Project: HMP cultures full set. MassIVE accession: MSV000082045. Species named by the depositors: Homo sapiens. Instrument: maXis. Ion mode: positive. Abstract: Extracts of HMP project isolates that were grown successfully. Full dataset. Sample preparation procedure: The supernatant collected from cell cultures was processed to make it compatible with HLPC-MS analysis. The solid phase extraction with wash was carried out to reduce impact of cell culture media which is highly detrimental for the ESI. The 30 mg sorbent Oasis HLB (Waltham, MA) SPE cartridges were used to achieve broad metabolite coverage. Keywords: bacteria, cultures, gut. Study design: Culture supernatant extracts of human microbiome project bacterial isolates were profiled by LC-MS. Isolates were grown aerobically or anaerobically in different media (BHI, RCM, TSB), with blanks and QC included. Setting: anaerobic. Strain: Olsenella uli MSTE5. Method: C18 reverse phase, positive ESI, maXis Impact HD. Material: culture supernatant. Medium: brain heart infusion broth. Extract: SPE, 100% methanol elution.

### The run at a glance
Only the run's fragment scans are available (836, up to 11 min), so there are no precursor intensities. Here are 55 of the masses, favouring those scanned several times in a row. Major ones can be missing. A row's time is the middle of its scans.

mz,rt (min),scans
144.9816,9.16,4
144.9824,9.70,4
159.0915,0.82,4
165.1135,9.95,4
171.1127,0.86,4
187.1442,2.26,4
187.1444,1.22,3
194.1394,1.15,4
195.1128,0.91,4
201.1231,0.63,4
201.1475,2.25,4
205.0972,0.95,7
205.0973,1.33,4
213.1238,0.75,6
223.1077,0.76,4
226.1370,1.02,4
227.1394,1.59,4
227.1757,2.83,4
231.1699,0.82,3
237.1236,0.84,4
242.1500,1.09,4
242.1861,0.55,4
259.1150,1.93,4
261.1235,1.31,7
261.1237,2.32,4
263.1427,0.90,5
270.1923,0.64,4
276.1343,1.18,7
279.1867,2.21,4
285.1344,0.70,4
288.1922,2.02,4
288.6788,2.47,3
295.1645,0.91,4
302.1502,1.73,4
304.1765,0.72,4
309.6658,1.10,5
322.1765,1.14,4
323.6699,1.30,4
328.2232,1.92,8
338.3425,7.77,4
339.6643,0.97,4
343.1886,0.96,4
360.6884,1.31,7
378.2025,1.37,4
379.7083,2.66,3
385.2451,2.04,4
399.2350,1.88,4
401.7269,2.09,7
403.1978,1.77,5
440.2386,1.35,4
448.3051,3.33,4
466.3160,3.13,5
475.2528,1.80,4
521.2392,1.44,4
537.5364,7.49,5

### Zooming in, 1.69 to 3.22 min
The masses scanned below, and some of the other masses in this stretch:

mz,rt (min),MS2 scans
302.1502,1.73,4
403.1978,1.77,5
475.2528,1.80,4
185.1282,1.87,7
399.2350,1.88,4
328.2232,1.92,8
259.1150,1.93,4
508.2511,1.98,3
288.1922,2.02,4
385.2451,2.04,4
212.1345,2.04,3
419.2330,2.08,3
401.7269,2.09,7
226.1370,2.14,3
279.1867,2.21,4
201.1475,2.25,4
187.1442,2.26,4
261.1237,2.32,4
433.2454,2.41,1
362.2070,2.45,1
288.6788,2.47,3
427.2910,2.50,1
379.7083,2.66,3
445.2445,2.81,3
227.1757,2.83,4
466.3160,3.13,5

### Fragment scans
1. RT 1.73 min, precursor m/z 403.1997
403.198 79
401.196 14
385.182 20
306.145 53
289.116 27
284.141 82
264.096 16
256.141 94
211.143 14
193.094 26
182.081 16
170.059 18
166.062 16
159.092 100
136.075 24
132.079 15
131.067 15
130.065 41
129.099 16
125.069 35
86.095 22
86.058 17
Tentatively CC(O)C(NC(=O)C(Cc1c[nH]c2ccccc12)NC(=O)C1CCCN1)C(=O)O or a related isomer (C20H26N4O5, [M+H]+). Likely class: Carboxylic acids and derivatives. A better scan would help confirm this.
Fragment ions:
- m/z 403.198 C20H27N4O5+ (precursor)
- m/z 306.145 C15H20N3O4+ loss of C5H7NO
- m/z 289.116 C15H17N2O4+ loss of C5H10N2O
- m/z 284.141 C18H20O3+•
- m/z 264.096 C12H14N3O4+ loss of C8H13NO
- m/z 256.141 C12H20N2O4+•
- m/z 211.143 C11H19N2O2+ loss of C9H8N2O3
- m/z 182.081 C9H12NO3+
- m/z 170.059 C11H8NO+
- m/z 159.092 C10H11N2+
- m/z 136.075 C8H10NO+
- m/z 130.065 C9H8N+
- m/z 86.095 C5H12N+

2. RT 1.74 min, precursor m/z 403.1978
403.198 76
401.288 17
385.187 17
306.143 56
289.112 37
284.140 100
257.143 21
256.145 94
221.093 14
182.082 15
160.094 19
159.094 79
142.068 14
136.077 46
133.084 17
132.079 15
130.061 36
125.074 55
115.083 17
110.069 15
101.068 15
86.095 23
Tentatively CC(O)C(NC(=O)C(Cc1c[nH]c2ccccc12)NC(=O)C1CCCN1)C(=O)O or a related isomer (C20H26N4O5, [M+H]+).

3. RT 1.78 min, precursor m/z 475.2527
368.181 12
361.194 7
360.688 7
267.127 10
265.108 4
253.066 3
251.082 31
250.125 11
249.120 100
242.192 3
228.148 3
Composition C22H36N4NaO6+; not identified further. A better scan would help confirm this.
Fragment ions:
- m/z 267.127 C8H19N4O6+
- m/z 265.108 C14H17O5+

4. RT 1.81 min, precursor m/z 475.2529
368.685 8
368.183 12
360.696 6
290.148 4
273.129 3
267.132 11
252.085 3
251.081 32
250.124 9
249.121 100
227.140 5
Composition C22H36N4NaO6+; not identified further. A better scan would help confirm this.
Fragment ions:
- m/z 368.183 C20H27NNaO4+ loss of C2H9N3O2
- m/z 227.140 C14H20NaO+

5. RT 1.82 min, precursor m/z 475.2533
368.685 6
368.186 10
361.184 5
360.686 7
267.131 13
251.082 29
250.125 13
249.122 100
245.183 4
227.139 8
Composition C22H36N4NaO6+; not identified further. A better scan would help confirm this.

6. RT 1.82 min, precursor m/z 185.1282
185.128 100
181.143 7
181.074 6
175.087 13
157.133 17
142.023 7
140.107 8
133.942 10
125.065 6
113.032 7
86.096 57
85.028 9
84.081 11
Ion C9H17N2O2+, likely [M+H]+ of C9H16N2O2; structure open. Likely class: Carboxylic acids and derivatives.
Possible structures for C9H16N2O2 [M+H]+ (probability):
- 13% 3-methyl-6-(2-methylpropyl)piperazine-2,5-dione, CC(C)CC1NC(=O)C(C)NC1=O
- 7% 3-butyl-6-methylpiperazine-2,5-dione, CCCCC1NC(=O)C(C)NC1=O
- 7% 3-[(2S)-Butan-2-yl]-6-methylpiperazine-2,5-dione, CCC(C)C1NC(=O)C(C)NC1=O
- 73% something else
Fragment ions:
- m/z 185.128 C9H17N2O2+ (precursor)
- m/z 157.133 C8H17N2O+ loss of CO
- m/z 140.107 C8H14NO+ loss of CH3NO
- m/z 86.096 C5H12N+ loss of C4H5NO2
- m/z 85.028 C4H5O2+ loss of C5H12N2
- m/z 84.081 C5H10N+ loss of C4H7NO2

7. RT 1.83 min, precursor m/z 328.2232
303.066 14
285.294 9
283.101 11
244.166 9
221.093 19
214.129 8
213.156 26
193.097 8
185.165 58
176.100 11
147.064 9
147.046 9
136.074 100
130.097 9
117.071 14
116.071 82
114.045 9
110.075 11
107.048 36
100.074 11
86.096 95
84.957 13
Ion C16H30N3O4+, likely [M+H]+ of C16H29N3O4; structure open.
Possible structures for C16H29N3O4 [M+H]+ (probability):
- 17% Val-Leu-Pro, CC(C)CC(NC(=O)C(N)C(C)C)C(=O)N1CCCC1C(=O)O
- 11% Val-Ile-Pro, CCC(C)C(NC(=O)C(N)C(C)C)C(=O)N1CCCC1C(=O)O
- 9% Ile-Val-Pro, CCC(C)C(N)C(=O)NC(C(=O)N1CCCC1C(=O)O)C(C)C
- 7% Leu-Val-Pro, CC(C)CC(N)C(=O)NC(C(=O)N1CCCC1C(=O)O)C(C)C
- 56% something else
Fragment ions:
- m/z 185.165 C10H21N2O+ loss of C6H9NO3
- m/z 147.064 C6H11O4+ loss of C10H19N3
- m/z 136.074 C8H10NO+ loss of C8H20N2O3
- m/z 130.097 C5H12N3O+ loss of C11H18O3
- m/z 117.071 C9H9+
- m/z 116.071 C5H10NO2+
- m/z 107.048 C7H7O+
- m/z 86.096 C5H12N+

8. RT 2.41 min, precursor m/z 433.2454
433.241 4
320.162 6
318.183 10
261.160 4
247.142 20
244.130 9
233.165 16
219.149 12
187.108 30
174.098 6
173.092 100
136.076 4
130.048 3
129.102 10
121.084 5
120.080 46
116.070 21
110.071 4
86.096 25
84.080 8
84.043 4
Ion C22H33N4O5+, likely [M+H]+ of C22H32N4O5; structure open.
Fragment ions:
- m/z 433.241 C22H33N4O5+ (precursor)
- m/z 320.162 C21H22NO2+
- m/z 261.160 C15H21N2O2+ loss of C7H12N2O3
- m/z 247.142 C14H19N2O2+ loss of C8H14N2O3
- m/z 233.165 C14H21N2O+
- m/z 219.149 C13H19N2O+
- m/z 187.108 C8H15N2O3+
- m/z 173.092 C7H13N2O3+
- m/z 129.102 C6H13N2O+
- m/z 116.070 C5H10NO2+
- m/z 110.071 C5H8N3+
- m/z 86.096 C5H12N+
- m/z 84.080 C5H10N+

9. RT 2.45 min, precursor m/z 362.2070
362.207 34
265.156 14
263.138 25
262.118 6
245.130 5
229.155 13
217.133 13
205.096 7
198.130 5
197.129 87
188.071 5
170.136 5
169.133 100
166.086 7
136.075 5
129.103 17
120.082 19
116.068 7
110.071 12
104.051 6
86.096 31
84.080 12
Ion C19H28N3O4+, likely [M+H]+ of C19H27N3O4; structure open.
Possible structures for C19H27N3O4 [M+H]+ (probability):
- 47% Pro-Val-Phe, CC(C)C(NC(=O)C1CCCN1)C(=O)NC(Cc1ccccc1)C(=O)O
- 53% something else
Fragment ions:
- m/z 265.156 C17H19N3+•
- m/z 263.138 C14H19N2O3+ loss of C5H9NO
- m/z 262.118 C13H16N3O3+ loss of C6H12O
- m/z 229.155 C11H21N2O3+ loss of C8H7NO
- m/z 217.133 C13H17N2O+ loss of C6H11NO3
- m/z 205.096 C11H13N2O2+ loss of C8H15NO2
- m/z 197.129 C10H17N2O2+ loss of C9H11NO2
- m/z 188.071 C11H10NO2+ loss of C8H18N2O2
- m/z 169.133 C9H17N2O+ loss of C10H11NO3
- m/z 166.086 C9H12NO2+ loss of C10H16N2O2
- m/z 136.075 C8H10NO+
- m/z 129.103 C6H13N2O+
- m/z 110.071 C5H8N3+
- m/z 86.096 C5H12N+
- m/z 84.080 C5H10N+

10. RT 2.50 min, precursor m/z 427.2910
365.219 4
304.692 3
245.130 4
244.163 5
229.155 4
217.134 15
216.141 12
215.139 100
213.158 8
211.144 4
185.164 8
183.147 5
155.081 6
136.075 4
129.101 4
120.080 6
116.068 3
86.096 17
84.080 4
Ion C21H39N4O5+, likely [M+H]+ of C21H38N4O5; structure open. Likely class: Polypeptides.
Fragment ions:
- m/z 244.163 C11H22N3O3+ loss of C10H17NO2
- m/z 229.155 C11H21N2O3+ loss of C10H18N2O2
- m/z 217.134 C13H17N2O+
- m/z 215.139 C10H19N2O3+
- m/z 213.158 C11H21N2O2+
- m/z 211.144 C11H19N2O2+
- m/z 185.164 C10H21N2O+
- m/z 183.147 C10H19N2O+
- m/z 155.081 C7H11N2O2+
- m/z 129.101 C6H13N2O+
- m/z 86.096 C5H12N+

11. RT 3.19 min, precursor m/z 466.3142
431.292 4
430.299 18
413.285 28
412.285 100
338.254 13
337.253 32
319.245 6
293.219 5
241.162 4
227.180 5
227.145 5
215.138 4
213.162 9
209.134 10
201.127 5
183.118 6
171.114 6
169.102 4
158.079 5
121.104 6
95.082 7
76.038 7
Formula C26H43NO6, ion [M+H]+. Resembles glycocholic acid (CC(CCC(=O)NCC(=O)O)C1CCC2C3C(O)CC4CC(O)CCC4(C)C3CC(O)C12C) but not peak for peak; possibly an isomer. (Lipids and lipid-like molecules > Steroids and steroid derivatives).
Fragment ions:
- m/z 413.285 C23H41O6+ loss of C3H3N
- m/z 412.285 C26H38NO3+ loss of 3 H2O
- m/z 337.253 C24H33O+
- m/z 319.245 C17H35O5+ loss of C9H9NO
- m/z 213.162 C16H21+

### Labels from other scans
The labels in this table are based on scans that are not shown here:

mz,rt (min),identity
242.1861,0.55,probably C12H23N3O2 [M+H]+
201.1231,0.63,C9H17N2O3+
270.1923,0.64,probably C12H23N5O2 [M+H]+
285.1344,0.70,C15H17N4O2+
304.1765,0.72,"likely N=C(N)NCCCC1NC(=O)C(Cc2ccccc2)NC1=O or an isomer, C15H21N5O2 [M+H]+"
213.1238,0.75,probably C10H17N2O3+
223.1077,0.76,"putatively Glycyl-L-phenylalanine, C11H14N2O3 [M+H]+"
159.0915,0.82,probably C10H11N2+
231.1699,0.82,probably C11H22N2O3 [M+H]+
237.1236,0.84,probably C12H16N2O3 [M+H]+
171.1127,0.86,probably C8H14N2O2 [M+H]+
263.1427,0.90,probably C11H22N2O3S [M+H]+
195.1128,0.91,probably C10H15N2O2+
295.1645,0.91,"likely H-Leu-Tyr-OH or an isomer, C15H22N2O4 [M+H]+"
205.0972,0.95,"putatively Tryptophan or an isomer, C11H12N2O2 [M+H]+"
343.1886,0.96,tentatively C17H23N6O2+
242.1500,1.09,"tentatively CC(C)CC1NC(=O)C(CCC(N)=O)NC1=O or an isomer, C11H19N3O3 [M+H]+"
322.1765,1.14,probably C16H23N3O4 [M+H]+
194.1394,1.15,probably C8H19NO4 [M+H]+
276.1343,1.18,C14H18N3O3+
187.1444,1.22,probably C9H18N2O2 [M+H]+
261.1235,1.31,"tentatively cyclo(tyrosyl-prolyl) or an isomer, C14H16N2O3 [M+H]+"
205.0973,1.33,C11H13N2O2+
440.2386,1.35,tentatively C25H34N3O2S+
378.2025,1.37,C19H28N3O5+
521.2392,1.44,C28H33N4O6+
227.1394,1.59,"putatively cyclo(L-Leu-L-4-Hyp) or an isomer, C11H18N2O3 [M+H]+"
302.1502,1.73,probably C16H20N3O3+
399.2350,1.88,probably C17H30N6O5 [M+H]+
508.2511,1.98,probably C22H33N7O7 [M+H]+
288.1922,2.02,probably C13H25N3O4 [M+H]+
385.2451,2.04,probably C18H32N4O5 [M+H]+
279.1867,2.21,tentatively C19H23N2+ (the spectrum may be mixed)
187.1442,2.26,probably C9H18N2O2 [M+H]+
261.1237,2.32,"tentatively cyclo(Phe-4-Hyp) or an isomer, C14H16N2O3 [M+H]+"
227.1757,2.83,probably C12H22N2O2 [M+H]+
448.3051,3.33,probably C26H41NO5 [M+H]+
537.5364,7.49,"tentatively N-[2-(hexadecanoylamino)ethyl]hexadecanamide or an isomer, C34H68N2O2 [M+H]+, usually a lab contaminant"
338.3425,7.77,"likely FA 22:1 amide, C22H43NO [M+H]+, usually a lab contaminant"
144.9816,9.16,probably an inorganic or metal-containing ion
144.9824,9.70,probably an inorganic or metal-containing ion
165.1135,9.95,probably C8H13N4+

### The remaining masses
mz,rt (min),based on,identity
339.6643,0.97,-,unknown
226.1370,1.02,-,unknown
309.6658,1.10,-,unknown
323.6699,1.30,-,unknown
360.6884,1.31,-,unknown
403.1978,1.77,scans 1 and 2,"tentatively CC(O)C(NC(=O)C(Cc1c[nH]c2ccccc12)NC(=O)C1CCCN1)C(=O)O or an isomer, C20H26N4O5 [M+H]+"
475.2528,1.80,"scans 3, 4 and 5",probably C22H36N4NaO6+
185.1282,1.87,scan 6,probably C9H16N2O2 [M+H]+
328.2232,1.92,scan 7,probably C16H29N3O4 [M+H]+
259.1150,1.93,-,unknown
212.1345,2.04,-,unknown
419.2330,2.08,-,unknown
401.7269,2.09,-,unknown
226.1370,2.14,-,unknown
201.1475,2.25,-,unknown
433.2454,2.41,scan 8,probably C22H32N4O5 [M+H]+
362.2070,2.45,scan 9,probably C19H27N3O4 [M+H]+
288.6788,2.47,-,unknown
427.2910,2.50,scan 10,probably C21H38N4O5 [M+H]+
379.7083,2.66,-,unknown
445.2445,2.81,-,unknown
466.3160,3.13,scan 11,"tentatively glycocholic acid or an isomer, C26H43NO6 [M+H]+"